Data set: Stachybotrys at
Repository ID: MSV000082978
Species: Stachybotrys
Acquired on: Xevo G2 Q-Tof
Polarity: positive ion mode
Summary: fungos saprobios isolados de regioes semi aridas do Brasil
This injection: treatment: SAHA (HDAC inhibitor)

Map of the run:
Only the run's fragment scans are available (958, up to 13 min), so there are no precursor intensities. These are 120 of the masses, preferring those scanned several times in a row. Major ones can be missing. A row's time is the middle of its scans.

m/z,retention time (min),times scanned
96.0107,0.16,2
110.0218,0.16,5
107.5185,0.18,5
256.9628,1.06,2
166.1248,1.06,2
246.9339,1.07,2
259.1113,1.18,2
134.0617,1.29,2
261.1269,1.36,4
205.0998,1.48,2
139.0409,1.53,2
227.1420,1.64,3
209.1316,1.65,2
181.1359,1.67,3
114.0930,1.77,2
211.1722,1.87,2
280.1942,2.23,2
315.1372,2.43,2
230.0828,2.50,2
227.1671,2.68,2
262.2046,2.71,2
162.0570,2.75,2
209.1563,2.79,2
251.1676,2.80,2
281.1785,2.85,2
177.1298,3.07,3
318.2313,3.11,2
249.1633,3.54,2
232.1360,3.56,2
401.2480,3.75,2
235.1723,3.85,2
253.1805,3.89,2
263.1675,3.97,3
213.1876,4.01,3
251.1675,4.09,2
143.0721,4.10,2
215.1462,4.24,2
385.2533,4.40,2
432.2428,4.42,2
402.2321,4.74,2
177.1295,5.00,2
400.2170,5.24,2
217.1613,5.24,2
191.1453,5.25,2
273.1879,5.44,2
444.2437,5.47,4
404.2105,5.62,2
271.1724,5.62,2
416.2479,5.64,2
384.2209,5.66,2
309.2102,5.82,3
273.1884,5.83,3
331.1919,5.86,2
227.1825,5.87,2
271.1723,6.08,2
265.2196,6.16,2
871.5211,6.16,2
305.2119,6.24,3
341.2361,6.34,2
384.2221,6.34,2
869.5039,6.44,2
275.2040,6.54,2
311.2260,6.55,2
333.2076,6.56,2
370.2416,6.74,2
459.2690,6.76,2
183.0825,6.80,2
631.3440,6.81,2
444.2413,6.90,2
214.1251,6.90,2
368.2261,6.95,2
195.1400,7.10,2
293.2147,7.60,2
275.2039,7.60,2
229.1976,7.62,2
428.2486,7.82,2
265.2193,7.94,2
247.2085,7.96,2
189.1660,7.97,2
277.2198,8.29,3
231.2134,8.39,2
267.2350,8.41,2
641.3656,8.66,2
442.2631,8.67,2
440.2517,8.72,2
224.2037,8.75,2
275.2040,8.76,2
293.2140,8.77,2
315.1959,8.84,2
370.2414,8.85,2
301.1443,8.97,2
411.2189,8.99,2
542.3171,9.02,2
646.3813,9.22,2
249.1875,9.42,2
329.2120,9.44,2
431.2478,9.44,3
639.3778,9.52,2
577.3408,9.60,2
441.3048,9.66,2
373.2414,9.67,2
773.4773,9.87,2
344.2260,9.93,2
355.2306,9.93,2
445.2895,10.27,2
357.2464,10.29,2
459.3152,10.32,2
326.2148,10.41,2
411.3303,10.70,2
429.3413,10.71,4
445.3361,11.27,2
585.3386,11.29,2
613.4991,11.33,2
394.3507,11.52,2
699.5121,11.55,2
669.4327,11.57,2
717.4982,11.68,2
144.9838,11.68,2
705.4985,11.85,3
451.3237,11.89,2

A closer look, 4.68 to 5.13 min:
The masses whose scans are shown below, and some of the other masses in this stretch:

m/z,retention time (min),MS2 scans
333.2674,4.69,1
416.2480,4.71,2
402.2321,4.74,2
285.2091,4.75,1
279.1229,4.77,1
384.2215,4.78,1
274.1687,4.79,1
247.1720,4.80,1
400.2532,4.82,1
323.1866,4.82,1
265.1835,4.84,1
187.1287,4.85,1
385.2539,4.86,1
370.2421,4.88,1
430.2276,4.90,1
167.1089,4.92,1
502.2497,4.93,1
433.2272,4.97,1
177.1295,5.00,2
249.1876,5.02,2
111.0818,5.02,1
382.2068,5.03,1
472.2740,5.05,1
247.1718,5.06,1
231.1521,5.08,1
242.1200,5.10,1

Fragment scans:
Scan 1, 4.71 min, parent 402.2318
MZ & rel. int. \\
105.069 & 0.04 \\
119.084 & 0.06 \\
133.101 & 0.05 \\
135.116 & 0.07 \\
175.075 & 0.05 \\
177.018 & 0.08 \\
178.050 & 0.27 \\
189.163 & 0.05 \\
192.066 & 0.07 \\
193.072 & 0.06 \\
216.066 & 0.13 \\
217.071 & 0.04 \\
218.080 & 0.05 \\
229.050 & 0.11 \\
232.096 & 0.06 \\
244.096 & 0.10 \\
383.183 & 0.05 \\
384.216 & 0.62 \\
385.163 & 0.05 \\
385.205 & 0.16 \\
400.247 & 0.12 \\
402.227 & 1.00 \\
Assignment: C23H32NO5+; most likely C23H31NO5 as [M+H]+. No structure assigned. Confidence 0.98.
Peaks: m/z 105.069 C8H9+; m/z 119.084 C9H11+; m/z 135.116 C10H15+; m/z 175.075 C11H11O2+; m/z 177.018 C9H5O4+; m/z 178.050 C9H8NO3+; m/z 189.163 C14H21+; m/z 192.066 C10H10NO3+; m/z 216.066 C12H10NO3+; m/z 218.080 C12H12NO3+; m/z 229.050 C13H9O4+; m/z 232.096 C13H14NO3+; m/z 244.096 C14H14NO3+; m/z 384.216 C23H30NO4+; m/z 402.227 C23H32NO5+ precursor

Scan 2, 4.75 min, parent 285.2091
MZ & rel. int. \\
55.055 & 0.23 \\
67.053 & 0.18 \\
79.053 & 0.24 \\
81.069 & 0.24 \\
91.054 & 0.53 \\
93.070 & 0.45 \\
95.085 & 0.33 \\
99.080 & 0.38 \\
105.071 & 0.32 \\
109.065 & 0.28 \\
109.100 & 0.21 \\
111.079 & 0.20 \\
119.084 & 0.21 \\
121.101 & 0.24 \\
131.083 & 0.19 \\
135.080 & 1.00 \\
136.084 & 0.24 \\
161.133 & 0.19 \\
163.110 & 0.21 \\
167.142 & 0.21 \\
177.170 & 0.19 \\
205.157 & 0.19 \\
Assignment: C16H29O4+; most likely C16H28O4 as [M+H]+. No structure assigned. Confidence 0.83.
Peaks: m/z 55.055 C4H7+; m/z 79.053 C6H7+; m/z 81.069 C6H9+; m/z 91.054 C7H7+; m/z 93.070 C7H9+; m/z 95.085 C7H11+; m/z 99.080 C6H11O+; m/z 105.071 C8H9+; m/z 109.065 C7H9O+; m/z 109.100 C8H13+; m/z 111.079 C7H11O+; m/z 135.080 C9H11O+; m/z 167.142 C11H19O+; m/z 205.157 C14H21O+

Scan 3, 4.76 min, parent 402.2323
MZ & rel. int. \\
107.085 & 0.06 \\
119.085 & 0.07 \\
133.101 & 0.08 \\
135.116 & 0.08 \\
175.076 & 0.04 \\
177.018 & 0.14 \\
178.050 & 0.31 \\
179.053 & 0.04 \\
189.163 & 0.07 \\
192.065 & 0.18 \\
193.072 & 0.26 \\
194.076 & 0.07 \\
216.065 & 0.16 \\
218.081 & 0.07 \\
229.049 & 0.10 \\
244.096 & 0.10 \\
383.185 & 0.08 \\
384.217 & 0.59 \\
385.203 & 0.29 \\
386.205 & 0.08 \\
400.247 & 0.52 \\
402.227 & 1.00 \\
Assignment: C23H32NO5+; most likely C23H31NO5 as [M+H]+. No structure assigned. Confidence 0.99.
Peaks: m/z 107.085 C8H11+; m/z 119.085 C9H11+; m/z 135.116 C10H15+; m/z 177.018 C9H5O4+; m/z 178.050 C9H8NO3+; m/z 189.163 C14H21+; m/z 192.065 C10H10NO3+; m/z 193.072 C10H11NO3+•; m/z 216.065 C12H10NO3+; m/z 218.081 C12H12NO3+; m/z 229.049 C13H9O4+; m/z 244.096 C14H14NO3+; m/z 384.217 C23H30NO4+; m/z 402.227 C23H32NO5+ precursor

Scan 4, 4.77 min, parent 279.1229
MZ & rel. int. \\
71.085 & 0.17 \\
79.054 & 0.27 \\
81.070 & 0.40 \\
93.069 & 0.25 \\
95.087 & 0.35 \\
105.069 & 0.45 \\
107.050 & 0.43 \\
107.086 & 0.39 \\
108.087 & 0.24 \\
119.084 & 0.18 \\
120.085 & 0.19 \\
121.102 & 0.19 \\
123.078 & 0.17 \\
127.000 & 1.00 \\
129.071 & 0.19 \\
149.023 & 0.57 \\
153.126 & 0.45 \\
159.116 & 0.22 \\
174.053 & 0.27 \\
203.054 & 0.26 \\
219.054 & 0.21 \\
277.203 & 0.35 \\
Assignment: Ion formula probably C13H20NaO5+. Confidence 0.61.
Peaks: m/z 71.085 C5H11+; m/z 79.054 C6H7+; m/z 81.070 C6H9+; m/z 93.069 C7H9+; m/z 105.069 C8H9+; m/z 107.086 C8H11+; m/z 119.084 C9H11+; m/z 123.078 C6H12NaO+; m/z 127.000 C3H4NaO4+; m/z 149.023 C8H5O3+; m/z 159.116 C12H15+

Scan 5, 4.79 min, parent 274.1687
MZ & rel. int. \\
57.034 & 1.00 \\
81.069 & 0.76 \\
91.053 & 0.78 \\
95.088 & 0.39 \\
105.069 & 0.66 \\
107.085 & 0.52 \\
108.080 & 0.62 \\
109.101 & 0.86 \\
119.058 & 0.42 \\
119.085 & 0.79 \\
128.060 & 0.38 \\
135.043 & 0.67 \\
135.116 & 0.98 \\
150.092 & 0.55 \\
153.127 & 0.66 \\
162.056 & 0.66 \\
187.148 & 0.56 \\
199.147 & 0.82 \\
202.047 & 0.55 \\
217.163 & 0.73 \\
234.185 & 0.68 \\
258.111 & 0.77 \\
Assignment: Formula candidates: C13H24NO5+, score 0.30. Low-mass fragments fit 109.101 C8H13+, 108.080 C7H10N+, 107.085 C8H11+, 81.069 C6H9+, 57.034 C3H5O+.

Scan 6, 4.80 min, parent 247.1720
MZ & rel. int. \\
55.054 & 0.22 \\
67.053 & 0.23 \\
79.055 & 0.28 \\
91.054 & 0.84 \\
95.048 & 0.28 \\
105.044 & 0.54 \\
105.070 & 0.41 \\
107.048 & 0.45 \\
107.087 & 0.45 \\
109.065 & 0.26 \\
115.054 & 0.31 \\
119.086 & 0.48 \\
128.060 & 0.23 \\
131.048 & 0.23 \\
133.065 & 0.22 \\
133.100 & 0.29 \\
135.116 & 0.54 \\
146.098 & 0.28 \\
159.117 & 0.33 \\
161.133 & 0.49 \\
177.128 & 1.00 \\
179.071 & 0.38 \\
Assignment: C16H23O2+; most likely C16H22O2 as [M+H]+. No structure assigned. Confidence 0.71.
Peaks: m/z 55.054 C4H7+; m/z 67.053 C5H7+; m/z 79.055 C6H7+; m/z 91.054 C7H7+; m/z 95.048 C6H7O+; m/z 105.070 C8H9+; m/z 109.065 C7H9O+; m/z 115.054 C9H7+; m/z 119.086 C9H11+; m/z 131.048 C9H7O+; m/z 133.065 C9H9O+; m/z 135.116 C10H15+; m/z 159.117 C12H15+; m/z 161.133 C12H17+; m/z 177.128 C12H17O+

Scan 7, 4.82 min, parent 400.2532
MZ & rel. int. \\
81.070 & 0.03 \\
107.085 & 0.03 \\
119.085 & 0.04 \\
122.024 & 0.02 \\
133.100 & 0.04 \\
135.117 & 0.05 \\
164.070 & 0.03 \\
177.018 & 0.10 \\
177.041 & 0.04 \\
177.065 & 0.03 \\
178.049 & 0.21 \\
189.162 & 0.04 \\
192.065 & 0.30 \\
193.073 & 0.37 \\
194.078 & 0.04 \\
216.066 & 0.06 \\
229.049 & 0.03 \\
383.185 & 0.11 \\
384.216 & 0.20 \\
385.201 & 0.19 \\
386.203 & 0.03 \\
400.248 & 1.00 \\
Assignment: Ion formula probably C24H34NO4+. Confidence 0.50.
Peaks: m/z 81.070 C6H9+; m/z 107.085 C8H11+; m/z 119.085 C9H11+; m/z 122.024 C6H4NO2+; m/z 135.117 C10H15+; m/z 164.070 C9H10NO2+; m/z 177.018 C9H5O4+; m/z 177.041 C9H7NO3+•; m/z 178.049 C9H8NO3+; m/z 189.162 C14H21+; m/z 192.065 C10H10NO3+; m/z 193.073 C10H11NO3+•; m/z 216.066 C12H10NO3+; m/z 229.049 C13H9O4+; m/z 384.216 C23H30NO4+; m/z 400.248 C24H34NO4+ precursor

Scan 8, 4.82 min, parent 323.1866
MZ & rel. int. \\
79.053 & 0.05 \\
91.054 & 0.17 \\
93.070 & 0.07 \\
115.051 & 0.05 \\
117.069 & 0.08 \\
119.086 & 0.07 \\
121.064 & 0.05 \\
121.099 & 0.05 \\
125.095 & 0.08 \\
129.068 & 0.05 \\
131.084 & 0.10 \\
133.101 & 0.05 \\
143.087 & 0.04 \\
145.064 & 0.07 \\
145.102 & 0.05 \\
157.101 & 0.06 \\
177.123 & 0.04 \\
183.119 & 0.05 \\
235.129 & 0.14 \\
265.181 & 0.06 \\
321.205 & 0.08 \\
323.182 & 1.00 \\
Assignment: Ion formula probably C18H27O5+. Confidence 0.57.
Peaks: m/z 79.053 C6H7+; m/z 91.054 C7H7+; m/z 93.070 C7H9+; m/z 117.069 C9H9+; m/z 119.086 C9H11+; m/z 121.064 C8H9O+; m/z 125.095 C8H13O+; m/z 145.064 C10H9O+; m/z 145.102 C11H13+; m/z 157.101 C12H13+; m/z 265.181 C16H25O3+; m/z 323.182 C18H27O5+ precursor

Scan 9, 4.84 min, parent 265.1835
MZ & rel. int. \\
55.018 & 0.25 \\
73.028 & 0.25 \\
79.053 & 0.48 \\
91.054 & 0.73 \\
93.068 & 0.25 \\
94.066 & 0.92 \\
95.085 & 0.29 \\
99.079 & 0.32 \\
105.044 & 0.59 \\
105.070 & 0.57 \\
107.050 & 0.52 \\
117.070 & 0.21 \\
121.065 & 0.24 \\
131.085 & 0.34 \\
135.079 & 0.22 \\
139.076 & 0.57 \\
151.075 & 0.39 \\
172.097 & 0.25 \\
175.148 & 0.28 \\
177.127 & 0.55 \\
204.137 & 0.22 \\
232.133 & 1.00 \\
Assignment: The ion is C16H25O3+. Confidence 0.98.
Peaks: m/z 55.018 C3H3O+; m/z 73.028 C3H5O2+; m/z 79.053 C6H7+; m/z 91.054 C7H7+; m/z 95.085 C7H11+; m/z 99.079 C6H11O+; m/z 105.070 C8H9+; m/z 107.050 C7H7O+; m/z 117.070 C9H9+; m/z 121.065 C8H9O+; m/z 131.085 C10H11+; m/z 135.079 C9H11O+; m/z 139.076 C8H11O2+; m/z 151.075 C9H11O2+; m/z 175.148 C13H19+; m/z 177.127 C12H17O+

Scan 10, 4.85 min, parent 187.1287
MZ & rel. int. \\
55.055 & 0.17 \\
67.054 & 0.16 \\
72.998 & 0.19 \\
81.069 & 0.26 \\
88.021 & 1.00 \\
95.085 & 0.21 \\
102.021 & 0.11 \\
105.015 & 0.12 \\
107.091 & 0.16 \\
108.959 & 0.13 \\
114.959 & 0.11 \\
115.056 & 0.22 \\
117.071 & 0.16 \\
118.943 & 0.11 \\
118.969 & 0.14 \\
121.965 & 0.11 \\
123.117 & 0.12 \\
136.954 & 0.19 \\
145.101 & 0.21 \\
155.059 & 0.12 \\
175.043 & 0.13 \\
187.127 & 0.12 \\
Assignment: Ion formula probably C9H19N2S+. The call may need more than this one scan.

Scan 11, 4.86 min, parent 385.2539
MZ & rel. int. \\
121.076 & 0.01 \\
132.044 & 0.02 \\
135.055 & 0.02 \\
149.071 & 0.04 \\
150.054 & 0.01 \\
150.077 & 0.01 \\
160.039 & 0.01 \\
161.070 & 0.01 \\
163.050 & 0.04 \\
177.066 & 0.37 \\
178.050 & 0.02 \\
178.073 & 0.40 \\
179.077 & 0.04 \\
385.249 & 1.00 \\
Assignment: C23H33N2O3+; most likely C23H32N2O3 as [M+H]+. No structure assigned. Confidence 0.96.
Peaks: m/z 132.044 C8H6NO+; m/z 135.055 C7H7N2O+; m/z 149.071 C8H9N2O+; m/z 163.050 C8H7N2O2+; m/z 177.066 C9H9N2O2+; m/z 178.073 C9H10N2O2+•; m/z 385.249 C23H33N2O3+ precursor
Possible structures for C23H32N2O3 [M+H]+ (probability): CC1CCC2C(C)(C)C(O)CCC2(C)C12Cc1c(O)cc3c(c1O2)CNC3=N 0.20; CC1CCC2C(C)(C)C(O)CCC2(C)C12Cc1c(O)cc3c(c1O2)C(N)=NC3 0.18; not listed 0.62

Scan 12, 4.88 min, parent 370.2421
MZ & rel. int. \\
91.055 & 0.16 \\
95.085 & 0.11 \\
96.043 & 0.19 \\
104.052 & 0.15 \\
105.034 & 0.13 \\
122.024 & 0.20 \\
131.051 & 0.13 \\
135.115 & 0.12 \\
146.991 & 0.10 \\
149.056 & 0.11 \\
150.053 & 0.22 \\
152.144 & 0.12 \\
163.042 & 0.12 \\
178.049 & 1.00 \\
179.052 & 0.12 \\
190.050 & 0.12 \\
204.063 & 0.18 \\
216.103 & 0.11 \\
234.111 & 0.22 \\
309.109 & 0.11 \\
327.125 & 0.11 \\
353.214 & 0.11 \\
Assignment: [M+H]+ of C23H31NO3; a weak lead is Chartarutine B, CC(C)=CCCC(C)=CCCC(C)=CCc1c(O)cc2c(c1O)CNC2=O or something close to it. This scan alone may not settle the call. Confidence 0.50.
Peaks: m/z 91.055 C7H7+; m/z 95.085 C7H11+; m/z 105.034 C7H5O+; m/z 122.024 C6H4NO2+; m/z 152.144 C10H18N+; m/z 178.049 C9H8NO3+; m/z 190.050 C10H8NO3+; m/z 216.103 C13H14NO2+; m/z 234.111 C13H16NO3+
Possible structures for C23H31NO3 [M+H]+ (probability): Chartarutine B, CC(C)=CCCC(C)=CCCC(C)=CCc1c(O)cc2c(c1O)CNC2=O 0.33; not listed 0.67

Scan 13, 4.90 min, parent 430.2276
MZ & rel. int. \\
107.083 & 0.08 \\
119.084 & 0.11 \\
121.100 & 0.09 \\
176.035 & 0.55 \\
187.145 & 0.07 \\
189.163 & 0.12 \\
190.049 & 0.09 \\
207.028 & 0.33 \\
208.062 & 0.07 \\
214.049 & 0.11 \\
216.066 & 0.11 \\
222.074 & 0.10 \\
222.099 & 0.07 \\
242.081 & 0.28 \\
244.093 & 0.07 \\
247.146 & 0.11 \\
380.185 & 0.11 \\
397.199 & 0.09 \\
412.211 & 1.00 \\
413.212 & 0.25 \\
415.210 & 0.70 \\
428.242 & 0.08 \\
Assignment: Ion formula probably C24H32NO6+. Confidence 0.59.
Peaks: m/z 176.035 C9H6NO3+; m/z 189.163 C14H21+; m/z 190.049 C10H8NO3+; m/z 207.028 C10H7O5+; m/z 214.049 C12H8NO3+; m/z 216.066 C12H10NO3+; m/z 222.074 C11H12NO4+; m/z 242.081 C14H12NO3+; m/z 380.185 C23H26NO4+; m/z 412.211 C24H30NO5+

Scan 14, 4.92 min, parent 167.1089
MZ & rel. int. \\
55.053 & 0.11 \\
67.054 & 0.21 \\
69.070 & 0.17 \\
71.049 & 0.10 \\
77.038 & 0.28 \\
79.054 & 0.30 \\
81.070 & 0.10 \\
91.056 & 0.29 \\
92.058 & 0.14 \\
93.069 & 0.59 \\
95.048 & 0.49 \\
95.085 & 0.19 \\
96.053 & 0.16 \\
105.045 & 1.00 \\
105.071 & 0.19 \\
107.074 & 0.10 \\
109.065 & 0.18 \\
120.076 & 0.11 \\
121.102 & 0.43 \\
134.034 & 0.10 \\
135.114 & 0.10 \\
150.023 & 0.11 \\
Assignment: The ion is C10H15O2+. Confidence 0.99.
Peaks: m/z 55.053 C4H7+; m/z 67.054 C5H7+; m/z 69.070 C5H9+; m/z 71.049 C4H7O+; m/z 77.038 C6H5+; m/z 79.054 C6H7+; m/z 81.070 C6H9+; m/z 93.069 C7H9+; m/z 95.085 C7H11+; m/z 105.071 C8H9+; m/z 109.065 C7H9O+
Possible structures for C10H14O2 [M+H]+ (probability): Rotundifolone, CC(C)=C1CCC2(C)OC2C1=O 0.10; Perillic acid, C=C(C)C1CC=C(C(=O)O)CC1 0.10; Nepetalactone, CC1=COC(=O)C2C(C)CCC12 0.09; Dolichodial, C=C(C=O)C1CCC(C)C1C=O 0.05; Oxocamphor, CC1(C)C2CCC1(C=O)C(=O)C2 0.04; not listed 0.62

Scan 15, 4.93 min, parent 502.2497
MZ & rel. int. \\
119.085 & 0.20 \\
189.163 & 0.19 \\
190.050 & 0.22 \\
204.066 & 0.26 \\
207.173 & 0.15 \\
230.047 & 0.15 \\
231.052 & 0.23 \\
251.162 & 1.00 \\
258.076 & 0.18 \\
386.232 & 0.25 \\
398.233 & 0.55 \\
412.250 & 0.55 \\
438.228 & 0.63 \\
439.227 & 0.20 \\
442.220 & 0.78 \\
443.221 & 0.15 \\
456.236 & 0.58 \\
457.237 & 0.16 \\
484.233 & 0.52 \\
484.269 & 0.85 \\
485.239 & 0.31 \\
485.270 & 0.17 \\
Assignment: Ion formula probably C27H36NO8+. Confidence 0.59.
Peaks: m/z 119.085 C9H11+; m/z 189.163 C14H21+; m/z 190.050 C10H8NO3+; m/z 204.066 C11H10NO3+; m/z 207.173 C14H23O+; m/z 231.052 C12H9NO4+•; m/z 258.076 C14H12NO4+; m/z 386.232 C23H32NO4+; m/z 398.233 C24H32NO4+; m/z 412.250 C25H34NO4+; m/z 438.228 C26H32NO5+; m/z 442.220 C25H32NO6+; m/z 456.236 C26H34NO6+; m/z 484.233 C27H34NO7+; m/z 485.239 C27H35NO7+•

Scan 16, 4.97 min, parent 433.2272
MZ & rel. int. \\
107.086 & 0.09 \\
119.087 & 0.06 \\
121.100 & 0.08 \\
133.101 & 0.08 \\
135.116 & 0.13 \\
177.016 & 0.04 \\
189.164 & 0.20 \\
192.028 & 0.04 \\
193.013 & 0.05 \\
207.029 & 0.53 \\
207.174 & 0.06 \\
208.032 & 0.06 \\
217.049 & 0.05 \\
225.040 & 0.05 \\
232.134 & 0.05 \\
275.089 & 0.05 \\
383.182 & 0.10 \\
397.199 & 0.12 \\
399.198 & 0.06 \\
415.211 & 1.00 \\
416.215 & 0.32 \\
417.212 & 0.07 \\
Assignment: C24H33O7+; most likely C24H32O7 as [M+H]+. No structure assigned. Confidence 0.89.
Peaks: m/z 107.086 C8H11+; m/z 135.116 C10H15+; m/z 189.164 C14H21+; m/z 193.013 C9H5O5+; m/z 207.029 C10H7O5+; m/z 207.174 C14H23O+; m/z 217.049 C12H9O4+; m/z 225.040 C10H9O6+; m/z 275.089 C15H15O5+; m/z 383.182 C23H27O5+; m/z 397.199 C24H29O5+; m/z 415.211 C24H31O6+

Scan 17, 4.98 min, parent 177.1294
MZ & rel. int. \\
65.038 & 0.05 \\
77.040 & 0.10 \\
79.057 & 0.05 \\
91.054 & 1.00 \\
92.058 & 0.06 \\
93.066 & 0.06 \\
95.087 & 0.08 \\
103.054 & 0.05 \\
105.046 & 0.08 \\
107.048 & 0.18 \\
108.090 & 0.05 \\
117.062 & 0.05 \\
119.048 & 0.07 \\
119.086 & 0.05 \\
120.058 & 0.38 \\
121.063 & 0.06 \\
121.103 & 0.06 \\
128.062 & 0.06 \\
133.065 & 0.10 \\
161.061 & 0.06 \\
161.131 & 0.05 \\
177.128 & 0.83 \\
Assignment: Low-mass fragments fit 119.086 C9H11+.

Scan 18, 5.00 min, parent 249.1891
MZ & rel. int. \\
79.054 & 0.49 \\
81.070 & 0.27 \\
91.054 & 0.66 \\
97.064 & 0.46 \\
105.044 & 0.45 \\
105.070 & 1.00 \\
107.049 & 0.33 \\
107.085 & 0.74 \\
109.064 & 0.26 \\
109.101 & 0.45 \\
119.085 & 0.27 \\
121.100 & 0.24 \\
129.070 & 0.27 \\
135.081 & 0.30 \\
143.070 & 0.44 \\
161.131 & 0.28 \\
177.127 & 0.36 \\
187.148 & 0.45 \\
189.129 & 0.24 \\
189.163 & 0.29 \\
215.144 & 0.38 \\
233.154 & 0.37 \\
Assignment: Ion formula probably C16H25O2+. This scan alone may not settle the call. Confidence 0.75.
Peaks: m/z 79.054 C6H7+; m/z 81.070 C6H9+; m/z 91.054 C7H7+; m/z 97.064 C6H9O+; m/z 105.070 C8H9+; m/z 107.049 C7H7O+; m/z 107.085 C8H11+; m/z 109.064 C7H9O+; m/z 109.101 C8H13+; m/z 119.085 C9H11+; m/z 129.070 C10H9+; m/z 135.081 C9H11O+; m/z 161.131 C12H17+; m/z 177.127 C12H17O+; m/z 187.148 C14H19+; m/z 189.163 C14H21+; m/z 215.144 C15H19O+; m/z 233.154 C15H21O2+

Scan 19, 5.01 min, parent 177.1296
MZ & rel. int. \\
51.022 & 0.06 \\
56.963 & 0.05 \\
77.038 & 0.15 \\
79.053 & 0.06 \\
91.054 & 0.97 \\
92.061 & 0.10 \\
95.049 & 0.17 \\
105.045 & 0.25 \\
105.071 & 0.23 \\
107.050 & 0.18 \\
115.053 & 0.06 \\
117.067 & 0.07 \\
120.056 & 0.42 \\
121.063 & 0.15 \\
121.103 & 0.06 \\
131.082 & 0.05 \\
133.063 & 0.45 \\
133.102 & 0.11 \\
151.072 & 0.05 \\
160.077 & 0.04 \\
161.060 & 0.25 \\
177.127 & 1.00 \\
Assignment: C12H17O+; most likely C12H16O as [M+H]+. No structure assigned. Confidence 0.87.
Peaks: m/z 51.022 C4H3+; m/z 77.038 C6H5+; m/z 79.053 C6H7+; m/z 91.054 C7H7+; m/z 95.049 C6H7O+; m/z 115.053 C9H7+; m/z 120.056 C8H8O+•; m/z 133.063 C9H9O+; m/z 177.127 C12H17O+ precursor

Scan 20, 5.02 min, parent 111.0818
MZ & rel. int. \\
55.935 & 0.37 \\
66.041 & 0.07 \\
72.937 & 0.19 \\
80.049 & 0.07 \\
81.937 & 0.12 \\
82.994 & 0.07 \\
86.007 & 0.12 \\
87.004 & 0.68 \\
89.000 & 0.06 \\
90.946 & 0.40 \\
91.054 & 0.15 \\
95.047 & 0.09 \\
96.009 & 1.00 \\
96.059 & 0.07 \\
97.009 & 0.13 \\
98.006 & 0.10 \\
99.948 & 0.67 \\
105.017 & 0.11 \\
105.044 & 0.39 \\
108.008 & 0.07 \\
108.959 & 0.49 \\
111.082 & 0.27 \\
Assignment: Ion formula probably C7H11O+. The call may need more than this one scan. Some main peaks are unassigned, so the spectrum may be mixed.

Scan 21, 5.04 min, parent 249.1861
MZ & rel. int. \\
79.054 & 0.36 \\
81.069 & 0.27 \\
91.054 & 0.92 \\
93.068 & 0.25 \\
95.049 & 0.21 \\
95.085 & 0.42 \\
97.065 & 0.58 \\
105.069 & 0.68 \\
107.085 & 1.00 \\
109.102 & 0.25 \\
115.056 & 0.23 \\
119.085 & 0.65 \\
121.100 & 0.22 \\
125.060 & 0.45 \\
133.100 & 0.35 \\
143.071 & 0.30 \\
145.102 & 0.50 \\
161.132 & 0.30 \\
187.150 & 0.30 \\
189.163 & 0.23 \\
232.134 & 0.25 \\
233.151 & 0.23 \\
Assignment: Ion formula probably C16H25O2+. Confidence 0.78.
Peaks: m/z 79.054 C6H7+; m/z 81.069 C6H9+; m/z 91.054 C7H7+; m/z 95.049 C6H7O+; m/z 95.085 C7H11+; m/z 97.065 C6H9O+; m/z 105.069 C8H9+; m/z 107.085 C8H11+; m/z 109.102 C8H13+; m/z 119.085 C9H11+; m/z 125.060 C7H9O2+; m/z 145.102 C11H13+; m/z 161.132 C12H17+; m/z 189.163 C14H21+; m/z 233.151 C15H21O2+

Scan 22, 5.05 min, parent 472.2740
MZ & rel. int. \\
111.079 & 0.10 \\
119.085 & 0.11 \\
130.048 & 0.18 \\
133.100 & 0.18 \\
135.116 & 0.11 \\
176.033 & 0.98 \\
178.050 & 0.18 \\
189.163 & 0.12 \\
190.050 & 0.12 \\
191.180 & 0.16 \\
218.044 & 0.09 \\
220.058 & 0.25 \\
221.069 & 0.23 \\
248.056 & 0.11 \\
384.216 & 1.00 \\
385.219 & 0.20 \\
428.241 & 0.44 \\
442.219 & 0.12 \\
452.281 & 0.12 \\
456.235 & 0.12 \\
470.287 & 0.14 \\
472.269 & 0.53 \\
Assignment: Ion formula probably C27H38NO6+. Confidence 0.72.
Peaks: m/z 119.085 C9H11+; m/z 135.116 C10H15+; m/z 176.033 C9H6NO3+; m/z 178.050 C9H8NO3+; m/z 189.163 C14H21+; m/z 190.050 C10H8NO3+; m/z 191.180 C14H23+; m/z 218.044 C11H8NO4+; m/z 248.056 C12H10NO5+; m/z 384.216 C23H30NO4+; m/z 428.241 C25H34NO5+; m/z 442.219 C25H32NO6+; m/z 456.235 C26H34NO6+; m/z 472.269 C27H38NO6+ precursor

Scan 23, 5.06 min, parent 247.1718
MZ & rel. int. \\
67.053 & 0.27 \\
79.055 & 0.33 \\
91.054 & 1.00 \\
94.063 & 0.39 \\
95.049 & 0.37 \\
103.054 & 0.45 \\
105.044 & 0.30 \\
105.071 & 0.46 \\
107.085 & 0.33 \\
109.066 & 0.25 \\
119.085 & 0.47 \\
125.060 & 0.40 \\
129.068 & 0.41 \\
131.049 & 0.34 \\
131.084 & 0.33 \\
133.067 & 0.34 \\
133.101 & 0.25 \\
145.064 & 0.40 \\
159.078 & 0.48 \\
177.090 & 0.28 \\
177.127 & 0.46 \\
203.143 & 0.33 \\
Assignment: The ion is C16H23O2+. Confidence 0.92.
Peaks: m/z 79.055 C6H7+; m/z 91.054 C7H7+; m/z 95.049 C6H7O+; m/z 103.054 C8H7+; m/z 107.085 C8H11+; m/z 109.066 C7H9O+; m/z 119.085 C9H11+; m/z 125.060 C7H9O2+; m/z 131.049 C9H7O+; m/z 131.084 C10H11+; m/z 145.064 C10H9O+; m/z 177.090 C11H13O2+; m/z 177.127 C12H17O+; m/z 203.143 C14H19O+

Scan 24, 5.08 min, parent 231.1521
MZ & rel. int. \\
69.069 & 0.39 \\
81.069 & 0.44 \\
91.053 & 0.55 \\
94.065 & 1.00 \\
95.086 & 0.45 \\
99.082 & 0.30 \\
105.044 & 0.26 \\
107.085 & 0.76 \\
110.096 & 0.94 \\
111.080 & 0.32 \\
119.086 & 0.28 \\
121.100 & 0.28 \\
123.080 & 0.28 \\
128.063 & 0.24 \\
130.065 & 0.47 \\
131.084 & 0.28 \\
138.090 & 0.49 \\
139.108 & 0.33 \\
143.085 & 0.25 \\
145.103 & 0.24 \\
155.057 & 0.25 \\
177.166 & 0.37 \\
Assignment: Ion formula probably C14H19N2O+. This scan alone may not settle the call. Confidence 0.73.
Peaks: m/z 69.069 C5H9+; m/z 81.069 C6H9+; m/z 91.053 C7H7+; m/z 94.065 C6H8N+; m/z 95.086 C7H11+; m/z 105.044 C6H5N2+; m/z 107.085 C8H11+; m/z 110.096 C7H12N+; m/z 111.080 C7H11O+; m/z 119.086 C9H11+; m/z 123.080 C8H11O+; m/z 130.065 C9H8N+; m/z 131.084 C10H11+; m/z 138.090 C8H12NO+; m/z 143.085 C11H11+
Possible structures for C14H18N2O [M+H]+ (probability): 7-cyano-N-phenylheptanamide, N#CCCCCCCC(=O)Nc1ccccc1 0.33; not listed 0.67

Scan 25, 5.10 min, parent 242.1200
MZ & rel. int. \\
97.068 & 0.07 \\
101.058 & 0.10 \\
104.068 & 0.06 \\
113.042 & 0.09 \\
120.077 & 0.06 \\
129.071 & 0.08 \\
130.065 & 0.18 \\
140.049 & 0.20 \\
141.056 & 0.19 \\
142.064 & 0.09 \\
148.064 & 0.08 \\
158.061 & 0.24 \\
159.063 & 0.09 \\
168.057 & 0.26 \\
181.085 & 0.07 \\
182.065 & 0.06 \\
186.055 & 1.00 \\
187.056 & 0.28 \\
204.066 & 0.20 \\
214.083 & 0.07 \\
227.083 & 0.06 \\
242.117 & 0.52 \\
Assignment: C15H16NO2+; most likely C15H15NO2 as [M+H]+. No structure assigned. Confidence 0.75.
Peaks: m/z 130.065 C9H8N+; m/z 140.049 C10H6N+; m/z 141.056 C10H7N+•; m/z 158.061 C10H8NO+; m/z 168.057 C12H8O+•; m/z 186.055 C11H8NO2+; m/z 242.117 C15H16NO2+ precursor

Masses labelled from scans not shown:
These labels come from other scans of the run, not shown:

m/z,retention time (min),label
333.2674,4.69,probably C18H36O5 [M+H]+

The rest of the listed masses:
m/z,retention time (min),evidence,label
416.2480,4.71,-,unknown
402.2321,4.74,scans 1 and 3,probably C23H31NO5 [M+H]+
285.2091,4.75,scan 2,probably C16H28O4 [M+H]+
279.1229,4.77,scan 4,tentatively C13H20NaO5+
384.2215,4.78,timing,probably [M+H-H2O]+ of the molecule that gives 402.2321 (C23H31NO5)
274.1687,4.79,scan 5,unknown
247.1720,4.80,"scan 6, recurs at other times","probably C16H22O2 [M+H]+ (perhaps background, or a peak's tail)"
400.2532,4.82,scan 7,tentatively C24H34NO4+
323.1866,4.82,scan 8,tentatively C18H27O5+
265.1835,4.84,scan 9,C16H25O3+
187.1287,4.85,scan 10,tentatively C9H19N2S+
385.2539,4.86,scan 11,probably C23H32N2O3 [M+H]+
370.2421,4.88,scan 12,"tentatively Chartarutine B or an isomer, C23H31NO3 [M+H]+"
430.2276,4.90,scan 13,tentatively C24H32NO6+
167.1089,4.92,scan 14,C10H15O2+
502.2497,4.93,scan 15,tentatively C27H36NO8+
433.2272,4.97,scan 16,probably C24H32O7 [M+H]+
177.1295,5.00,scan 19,probably C12H16O [M+H]+
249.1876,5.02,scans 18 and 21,tentatively C16H25O2+
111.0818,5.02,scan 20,tentatively C7H11O+ (the spectrum may be mixed)
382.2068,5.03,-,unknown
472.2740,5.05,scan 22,tentatively C27H38NO6+
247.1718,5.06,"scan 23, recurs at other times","C16H23O2+ (perhaps background, or a peak's tail)"
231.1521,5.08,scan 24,tentatively C14H19N2O+
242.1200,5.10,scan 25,probably C15H15NO2 [M+H]+

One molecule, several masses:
- At 4.74 min, 2 masses probably come from one molecule, C23H31NO5: 402.2321 [M+H]+ and 384.2215 [M+H-H2O]+.